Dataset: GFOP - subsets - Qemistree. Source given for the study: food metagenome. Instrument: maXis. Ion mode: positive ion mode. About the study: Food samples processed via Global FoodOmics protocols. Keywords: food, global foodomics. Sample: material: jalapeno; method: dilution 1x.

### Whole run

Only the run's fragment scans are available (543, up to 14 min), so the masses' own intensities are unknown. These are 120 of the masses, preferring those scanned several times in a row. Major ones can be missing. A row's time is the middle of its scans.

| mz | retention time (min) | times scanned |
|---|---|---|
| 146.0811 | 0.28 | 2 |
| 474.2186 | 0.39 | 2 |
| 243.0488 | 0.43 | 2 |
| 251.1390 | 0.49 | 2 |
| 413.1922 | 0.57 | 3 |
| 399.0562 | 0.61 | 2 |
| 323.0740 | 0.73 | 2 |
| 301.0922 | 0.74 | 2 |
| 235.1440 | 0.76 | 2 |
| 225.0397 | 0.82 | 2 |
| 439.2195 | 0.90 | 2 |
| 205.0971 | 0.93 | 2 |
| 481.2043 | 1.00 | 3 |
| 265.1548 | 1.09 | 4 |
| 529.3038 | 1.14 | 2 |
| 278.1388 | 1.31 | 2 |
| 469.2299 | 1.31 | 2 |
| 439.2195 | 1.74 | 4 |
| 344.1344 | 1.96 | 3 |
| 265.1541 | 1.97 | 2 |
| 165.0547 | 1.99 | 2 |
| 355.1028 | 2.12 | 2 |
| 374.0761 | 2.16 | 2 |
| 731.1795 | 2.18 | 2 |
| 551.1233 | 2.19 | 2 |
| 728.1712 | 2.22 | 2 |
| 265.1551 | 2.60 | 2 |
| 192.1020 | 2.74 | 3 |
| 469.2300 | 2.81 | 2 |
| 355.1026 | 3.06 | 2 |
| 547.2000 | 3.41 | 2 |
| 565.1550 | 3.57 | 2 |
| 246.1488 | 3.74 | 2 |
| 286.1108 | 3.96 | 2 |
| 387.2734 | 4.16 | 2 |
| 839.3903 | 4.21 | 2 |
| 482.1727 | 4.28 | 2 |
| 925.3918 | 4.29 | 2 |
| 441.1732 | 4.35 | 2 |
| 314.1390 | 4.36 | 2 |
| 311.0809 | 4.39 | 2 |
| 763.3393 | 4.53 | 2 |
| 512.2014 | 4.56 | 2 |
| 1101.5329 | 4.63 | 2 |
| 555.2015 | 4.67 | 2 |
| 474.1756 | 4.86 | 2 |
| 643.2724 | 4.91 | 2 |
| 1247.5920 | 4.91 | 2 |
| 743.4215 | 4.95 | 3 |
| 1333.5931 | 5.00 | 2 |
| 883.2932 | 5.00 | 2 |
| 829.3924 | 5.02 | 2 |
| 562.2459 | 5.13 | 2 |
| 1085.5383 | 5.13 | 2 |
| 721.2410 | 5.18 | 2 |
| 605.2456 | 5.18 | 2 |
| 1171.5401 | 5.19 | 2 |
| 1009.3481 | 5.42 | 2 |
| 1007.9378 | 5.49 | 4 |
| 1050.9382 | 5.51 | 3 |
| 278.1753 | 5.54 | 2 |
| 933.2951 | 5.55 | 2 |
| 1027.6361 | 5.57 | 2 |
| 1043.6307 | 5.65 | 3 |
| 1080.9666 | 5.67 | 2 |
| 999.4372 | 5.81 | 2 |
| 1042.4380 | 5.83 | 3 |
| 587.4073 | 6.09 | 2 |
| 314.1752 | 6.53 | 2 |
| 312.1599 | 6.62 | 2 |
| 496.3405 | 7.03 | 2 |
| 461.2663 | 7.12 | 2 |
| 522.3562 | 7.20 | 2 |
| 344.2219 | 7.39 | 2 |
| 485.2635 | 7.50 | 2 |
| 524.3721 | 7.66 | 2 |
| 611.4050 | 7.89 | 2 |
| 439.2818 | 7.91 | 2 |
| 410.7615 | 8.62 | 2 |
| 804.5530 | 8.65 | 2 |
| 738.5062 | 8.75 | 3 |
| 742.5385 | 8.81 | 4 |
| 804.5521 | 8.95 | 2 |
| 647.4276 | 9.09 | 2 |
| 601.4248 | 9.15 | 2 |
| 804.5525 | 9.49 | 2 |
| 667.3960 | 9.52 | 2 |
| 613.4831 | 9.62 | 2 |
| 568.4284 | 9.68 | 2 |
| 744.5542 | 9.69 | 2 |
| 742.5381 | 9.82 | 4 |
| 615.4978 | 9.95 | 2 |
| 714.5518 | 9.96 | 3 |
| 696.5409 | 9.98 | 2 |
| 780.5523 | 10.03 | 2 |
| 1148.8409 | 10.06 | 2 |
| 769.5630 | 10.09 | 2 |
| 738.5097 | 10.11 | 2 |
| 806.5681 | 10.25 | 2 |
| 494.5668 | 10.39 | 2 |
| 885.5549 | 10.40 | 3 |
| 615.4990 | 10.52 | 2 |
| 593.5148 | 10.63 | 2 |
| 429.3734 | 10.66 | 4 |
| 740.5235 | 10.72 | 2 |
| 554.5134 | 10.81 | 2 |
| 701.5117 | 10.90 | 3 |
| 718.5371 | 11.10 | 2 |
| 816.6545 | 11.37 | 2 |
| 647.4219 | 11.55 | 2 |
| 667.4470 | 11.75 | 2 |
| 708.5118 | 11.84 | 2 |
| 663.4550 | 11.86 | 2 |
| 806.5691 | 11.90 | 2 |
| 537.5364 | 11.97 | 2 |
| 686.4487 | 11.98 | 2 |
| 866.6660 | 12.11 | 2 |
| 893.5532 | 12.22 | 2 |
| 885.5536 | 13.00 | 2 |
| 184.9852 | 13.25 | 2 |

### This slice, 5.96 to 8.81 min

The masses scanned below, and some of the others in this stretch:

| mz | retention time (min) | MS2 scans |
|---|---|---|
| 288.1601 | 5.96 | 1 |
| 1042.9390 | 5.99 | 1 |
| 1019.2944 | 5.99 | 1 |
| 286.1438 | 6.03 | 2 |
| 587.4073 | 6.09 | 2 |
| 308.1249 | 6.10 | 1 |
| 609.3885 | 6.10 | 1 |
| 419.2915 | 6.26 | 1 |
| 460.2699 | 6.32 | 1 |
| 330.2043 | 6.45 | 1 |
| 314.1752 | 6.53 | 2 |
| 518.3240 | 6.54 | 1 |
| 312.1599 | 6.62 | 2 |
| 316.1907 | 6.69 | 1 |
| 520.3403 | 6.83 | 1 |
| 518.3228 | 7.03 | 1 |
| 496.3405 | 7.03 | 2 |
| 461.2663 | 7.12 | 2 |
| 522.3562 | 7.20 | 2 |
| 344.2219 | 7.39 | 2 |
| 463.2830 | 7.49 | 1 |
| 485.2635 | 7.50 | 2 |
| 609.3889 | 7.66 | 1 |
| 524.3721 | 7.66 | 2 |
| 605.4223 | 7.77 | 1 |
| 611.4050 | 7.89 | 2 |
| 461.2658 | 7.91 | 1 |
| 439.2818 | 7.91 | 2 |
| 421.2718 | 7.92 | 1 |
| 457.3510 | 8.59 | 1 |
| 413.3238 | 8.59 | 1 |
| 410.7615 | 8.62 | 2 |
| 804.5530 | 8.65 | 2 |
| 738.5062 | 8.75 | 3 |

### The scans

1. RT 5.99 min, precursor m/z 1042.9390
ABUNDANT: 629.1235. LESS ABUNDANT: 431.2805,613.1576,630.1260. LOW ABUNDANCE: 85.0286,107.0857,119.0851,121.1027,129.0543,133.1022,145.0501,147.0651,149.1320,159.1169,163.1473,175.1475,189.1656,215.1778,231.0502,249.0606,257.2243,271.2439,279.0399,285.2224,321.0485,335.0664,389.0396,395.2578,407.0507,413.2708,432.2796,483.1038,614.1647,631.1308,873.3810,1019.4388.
Small ions: 163.1473 C12H19+, 159.1169 C12H15+, 119.0851 C9H11+, 85.0286 C4H5O2+. No confident formula. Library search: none.

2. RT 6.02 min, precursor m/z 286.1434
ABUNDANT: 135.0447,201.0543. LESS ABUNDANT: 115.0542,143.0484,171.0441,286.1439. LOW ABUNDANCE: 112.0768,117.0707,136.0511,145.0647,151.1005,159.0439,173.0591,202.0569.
[M+H]+ of Piperine (C17H19NO3); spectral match. O=C(C=CC=Cc1ccc2c(c1)OCO2)N1CCCCC1 No standard was run, so an isomer is possible.
Assigned peaks: 115.0542 C9H7+; 135.0447 C8H7O2+; 143.0484 C10H7O+; 159.0439 C10H7O2+; 171.0441 C11H7O2+; 173.0591 C11H9O2+ (*C=CC=Cc1ccc2c(c1)OCO2); 201.0543 C12H9O3+ (*C(=O)C=CC=Cc1ccc2c(c1)OCO2); 286.1439 precursor

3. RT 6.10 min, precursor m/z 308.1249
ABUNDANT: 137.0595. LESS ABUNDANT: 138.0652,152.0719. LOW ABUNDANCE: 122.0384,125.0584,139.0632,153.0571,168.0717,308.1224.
Elutes with scan 2, and the two masses fit one molecule, C17H19NO3, as [M+H]+ there and [M+Na]+ here. [M+Na]+ of C17H19NO3, probably Piperine, O=C(C=CC=Cc1ccc2c(c1)OCO2)N1CCCCC1. This ion alone may not settle the call. (p = 0.78).
Assigned peaks: 137.0595 C8H9O2+; 308.1224 precursor

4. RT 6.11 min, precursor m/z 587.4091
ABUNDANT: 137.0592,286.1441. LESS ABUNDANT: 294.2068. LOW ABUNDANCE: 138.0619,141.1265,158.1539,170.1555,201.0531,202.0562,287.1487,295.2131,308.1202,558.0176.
Ion formula C34H55N2O6+; adduct and structure open. (p = 1.00).
Assigned peaks: 137.0592 C8H9O2+; 286.1441 C17H20NO3+; 294.2068 C17H28NO3+

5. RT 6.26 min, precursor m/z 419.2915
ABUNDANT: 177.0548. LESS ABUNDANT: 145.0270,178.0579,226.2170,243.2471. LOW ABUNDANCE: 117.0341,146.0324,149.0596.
Likely formula C24H38N2O4 ([M+H]+, ion C24H39N2O4+). (p = 0.84).
Assigned peaks: 117.0341 C8H5O+; 149.0596 C9H9O2+; 177.0548 C10H9O3+; 226.2170 C14H28NO+

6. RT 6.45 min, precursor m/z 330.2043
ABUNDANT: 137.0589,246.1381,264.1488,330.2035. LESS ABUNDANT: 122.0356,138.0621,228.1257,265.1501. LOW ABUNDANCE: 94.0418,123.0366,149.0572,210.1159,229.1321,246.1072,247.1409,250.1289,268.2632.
Tentatively Dihydrocapsaicin, COc1cc(CNC(=O)CCCCCCC(C)C)ccc1O (C18H29NO3, [M+Na]+). (p = 0.59).
Possible structures for C18H29NO3 [M+Na]+ (probability): Dihydrocapsaicin, COc1cc(CNC(=O)CCCCCCC(C)C)ccc1O (0.59); n-vanillyldecanamide, CCCCCCCCCC(=O)NCc1ccc(O)c(OC)c1 (0.13); N-[(4-hydroxy-3-methoxyphenyl)methyl]-7-methylnonanamide, CCC(C)CCCCCC(=O)NCc1ccc(O)c(OC)c1 (0.04); not listed (0.24)
Assigned peaks: 122.0356 C7H6O2+•; 137.0589 C8H9O2+; 330.2035 precursor

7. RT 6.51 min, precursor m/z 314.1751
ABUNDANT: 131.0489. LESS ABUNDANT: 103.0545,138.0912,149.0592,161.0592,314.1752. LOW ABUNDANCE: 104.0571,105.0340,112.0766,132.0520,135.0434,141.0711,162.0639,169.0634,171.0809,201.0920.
Ion formula C19H24NO3+; adduct and structure open. (p = 1.00).
Assigned peaks: 103.0545 C8H7+; 112.0766 C6H10NO+; 131.0489 C9H7O+; 135.0434 C8H7O2+; 138.0912 C8H12NO+; 149.0592 C9H9O2+; 161.0592 C10H9O2+; 314.1752 precursor

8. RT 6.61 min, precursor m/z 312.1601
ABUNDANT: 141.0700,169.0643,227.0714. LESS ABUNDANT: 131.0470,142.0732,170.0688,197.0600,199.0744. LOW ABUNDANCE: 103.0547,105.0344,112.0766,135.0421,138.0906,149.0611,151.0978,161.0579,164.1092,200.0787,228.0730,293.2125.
Small ions: 141.0700 C11H9+, 103.0547 C8H7+. No confident formula. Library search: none.

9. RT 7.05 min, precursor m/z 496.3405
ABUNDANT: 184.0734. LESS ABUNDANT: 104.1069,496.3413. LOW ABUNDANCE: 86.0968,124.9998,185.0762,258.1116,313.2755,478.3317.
Level 3: LPC 16:0 | C24H50NO7P | [M+H]+.
Assigned peaks: 86.0968 C5H12N+; 104.1069 C5H14NO+; 124.9998 C2H6O4P+; 184.0734 C5H15NO4P+; 496.3413 precursor

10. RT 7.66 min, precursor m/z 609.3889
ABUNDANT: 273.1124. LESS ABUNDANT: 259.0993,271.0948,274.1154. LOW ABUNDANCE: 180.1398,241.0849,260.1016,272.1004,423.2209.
Tentatively COc1cc(CNC(=O)CCCCC=CC(C)C)cc(-c2cc(CNC(=O)CCCCC=CC(C)C)cc(OC)c2O)c1O (C36H52N2O6, [M+H]+). (p = 0.54).
Possible structures for C36H52N2O6 [M+H]+ (probability): COc1cc(CNC(=O)CCCCC=CC(C)C)cc(-c2cc(CNC(=O)CCCCC=CC(C)C)cc(OC)c2O)c1O (0.54); COc1c(O)ccc(CNC(=O)CCCCC=CC(C)C)c1-c1c(CNC(=O)CCCCC=CC(C)C)ccc(O)c1OC (0.06); COc1cc(CNC(=O)CCCCC=CC(C)C)cc(-c2c(CNC(=O)CCCCC=CC(C)C)ccc(O)c2OC)c1O (0.06); COc1cc(CNC(=O)CCCCC=CC(C)C)ccc1Oc1cc(CNC(=O)CCCCC=CC(C)C)cc(OC)c1O (0.05); not listed (0.29)
Assigned peaks: 241.0849 C15H13O3+; 259.0993 C18H13NO+•; 273.1124 C16H17O4+

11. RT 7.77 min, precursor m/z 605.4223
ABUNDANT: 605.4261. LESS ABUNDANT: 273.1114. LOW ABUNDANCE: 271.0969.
Best ion formula, uncertain: C30H62NaO10+. This ion alone may not settle the call.

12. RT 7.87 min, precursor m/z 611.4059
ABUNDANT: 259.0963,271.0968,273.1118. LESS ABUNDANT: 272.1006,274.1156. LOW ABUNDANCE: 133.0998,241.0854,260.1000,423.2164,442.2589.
[M+H]+ of C36H54N2O6, probably 6'',7''-dihydro-5',5'''-dicapsaicin, COc1cc(CNC(=O)CCCCC=CC(C)C)cc(-c2cc(CNC(=O)CCCCCCC(C)C)cc(OC)c2O)c1O. (p = 0.72).
Possible structures for C36H54N2O6 [M+H]+ (probability): 6'',7''-dihydro-5',5'''-dicapsaicin, COc1cc(CNC(=O)CCCCC=CC(C)C)cc(-c2cc(CNC(=O)CCCCCCC(C)C)cc(OC)c2O)c1O (0.72); not listed (0.28)
Assigned peaks: 259.0963 C15H15O4+; 271.0968 C16H15O4+; 273.1118 C16H17O4+; 442.2589 C26H36NO5+

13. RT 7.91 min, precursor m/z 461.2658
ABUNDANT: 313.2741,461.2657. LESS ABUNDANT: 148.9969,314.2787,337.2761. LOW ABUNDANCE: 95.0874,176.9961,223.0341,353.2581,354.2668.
[M+Na]+ of C21H43O7P; a weak lead is CCCCCCCCCCCCCCCC(=O)OCC(O)COP(=O)(O)OCC or something close to it. (p = 0.66).
Assigned peaks: 148.9969 C2H7NaO4P+; 223.0341 C5H13NaO6P+; 313.2741 C19H37O3+; 461.2657 precursor

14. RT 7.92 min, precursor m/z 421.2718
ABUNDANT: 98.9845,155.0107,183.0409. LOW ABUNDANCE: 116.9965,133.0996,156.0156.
Best ion formula, uncertain: C21H42O6P+. (p = 0.58).
Assigned peaks: 98.9845 H4O4P+; 155.0107 C3H8O5P+; 183.0409 C5H12O5P+

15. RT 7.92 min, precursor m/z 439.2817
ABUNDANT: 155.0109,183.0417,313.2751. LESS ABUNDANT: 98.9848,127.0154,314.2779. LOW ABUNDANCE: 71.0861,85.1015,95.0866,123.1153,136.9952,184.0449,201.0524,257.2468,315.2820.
[M+H]+ of C21H43O7P; a weak lead is CCCCCCCCCCCCCCCC(=O)OCC(O)COP(=O)(O)OCC or something close to it. (p = 0.69).
Assigned peaks: 98.9848 H4O4P+; 127.0154 C2H8O4P+; 155.0109 C3H8O5P+; 183.0417 C5H12O5P+; 201.0524 C5H14O6P+; 313.2751 C19H37O3+

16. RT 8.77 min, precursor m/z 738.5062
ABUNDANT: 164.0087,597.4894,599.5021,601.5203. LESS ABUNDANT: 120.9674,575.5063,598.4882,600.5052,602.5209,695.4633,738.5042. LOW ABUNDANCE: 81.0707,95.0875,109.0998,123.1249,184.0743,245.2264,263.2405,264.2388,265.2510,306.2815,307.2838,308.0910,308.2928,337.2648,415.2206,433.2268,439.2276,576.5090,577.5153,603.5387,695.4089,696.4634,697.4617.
Best ion formula, uncertain: C39H74NNaO8P+. (p = 0.86). Likely class: Glycerophospholipids.
Assigned peaks: 164.0087 C2H8NNaO4P+; 577.5153 C35H70NaO4+; 599.5021 C37H68NaO4+; 695.4633 C37H69NaO8P+ loss of C2H5N; 738.5042 precursor

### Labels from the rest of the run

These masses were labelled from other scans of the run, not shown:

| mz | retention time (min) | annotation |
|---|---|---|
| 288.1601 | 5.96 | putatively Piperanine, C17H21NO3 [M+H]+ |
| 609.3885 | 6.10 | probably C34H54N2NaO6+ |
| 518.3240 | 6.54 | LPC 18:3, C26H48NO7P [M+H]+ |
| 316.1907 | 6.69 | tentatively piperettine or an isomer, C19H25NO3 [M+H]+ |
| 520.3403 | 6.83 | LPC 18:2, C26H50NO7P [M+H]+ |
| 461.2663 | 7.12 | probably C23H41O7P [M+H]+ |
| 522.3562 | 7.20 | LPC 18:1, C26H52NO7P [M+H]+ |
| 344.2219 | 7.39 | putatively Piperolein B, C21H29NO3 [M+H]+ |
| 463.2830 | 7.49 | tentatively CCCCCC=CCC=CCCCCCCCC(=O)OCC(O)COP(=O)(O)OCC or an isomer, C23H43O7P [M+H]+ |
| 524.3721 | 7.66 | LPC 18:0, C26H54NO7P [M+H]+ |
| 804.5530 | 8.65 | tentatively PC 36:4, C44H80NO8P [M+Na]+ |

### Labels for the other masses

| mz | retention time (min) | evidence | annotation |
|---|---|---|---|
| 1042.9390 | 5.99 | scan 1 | not assigned |
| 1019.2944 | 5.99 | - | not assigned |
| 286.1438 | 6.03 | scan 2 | putatively Piperine, C17H19NO3 [M+H]+ |
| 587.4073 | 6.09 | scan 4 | C34H55N2O6+ |
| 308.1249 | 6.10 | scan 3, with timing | probably [M+Na]+ of the molecule that gives 286.1438 (putatively Piperine) |
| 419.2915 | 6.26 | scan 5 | probably C24H38N2O4 [M+H]+ |
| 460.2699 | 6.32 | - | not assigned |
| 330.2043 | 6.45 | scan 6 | tentatively Dihydrocapsaicin, C18H29NO3 [M+Na]+ |
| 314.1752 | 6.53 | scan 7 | C19H24NO3+ |
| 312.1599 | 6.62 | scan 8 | not assigned |
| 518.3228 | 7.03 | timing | probably [M+Na]+ of the molecule that gives 496.3405 (LPC 16:0) |
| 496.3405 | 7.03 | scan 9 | LPC 16:0, C24H50NO7P [M+H]+ |
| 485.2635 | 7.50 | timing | probably [M+Na]+ of the molecule that gives 463.2830 (tentatively CCCCCC=CCC=CCCCCCCCC(=O)OCC(O)COP(=O)(O)OCC or an isomer) |
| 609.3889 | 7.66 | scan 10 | tentatively COc1cc(CNC(=O)CCCCC=CC(C)C)cc(-c2cc(CNC(=O)CCCCC=CC(C)C)cc(OC)c2O)c1O, C36H52N2O6 [M+H]+ |
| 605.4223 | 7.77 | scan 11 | tentatively C30H62NaO10+ |
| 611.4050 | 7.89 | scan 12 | likely 6'',7''-dihydro-5',5'''-dicapsaicin, C36H54N2O6 [M+H]+ |
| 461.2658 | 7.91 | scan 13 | tentatively CCCCCCCCCCCCCCCC(=O)OCC(O)COP(=O)(O)OCC or an isomer, C21H43O7P [M+Na]+ |
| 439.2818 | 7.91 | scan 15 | tentatively CCCCCCCCCCCCCCCC(=O)OCC(O)COP(=O)(O)OCC or an isomer, C21H43O7P [M+H]+ |
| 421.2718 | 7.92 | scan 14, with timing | probably [M+H-H2O]+ of the molecule that gives 439.2818 (tentatively CCCCCCCCCCCCCCCC(=O)OCC(O)COP(=O)(O)OCC or an isomer) |
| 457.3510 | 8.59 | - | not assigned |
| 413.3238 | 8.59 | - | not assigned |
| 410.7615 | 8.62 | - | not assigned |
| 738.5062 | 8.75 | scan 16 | tentatively C39H74NNaO8P+ |

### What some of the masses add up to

- At 6.03 min, 2 masses probably come from one molecule, putatively Piperine (C17H19NO3): 286.1438 [M+H]+ and 308.1249 [M+Na]+.
- At 7.03 min, 2 masses probably come from one molecule, LPC 16:0 (C24H50NO7P): 496.3405 [M+H]+ and 518.3228 [M+Na]+.
- At 7.49 min, 2 masses probably come from one molecule, tentatively CCCCCC=CCC=CCCCCCCCC(=O)OCC(O)COP(=O)(O)OCC or an isomer (C23H43O7P): 463.2830 [M+H]+ and 485.2635 [M+Na]+.
- At 7.91 min, 2 masses probably come from one molecule, tentatively CCCCCCCCCCCCCCCC(=O)OCC(O)COP(=O)(O)OCC or an isomer (C21H43O7P): 439.2818 [M+H]+ and 421.2718 [M+H-H2O]+.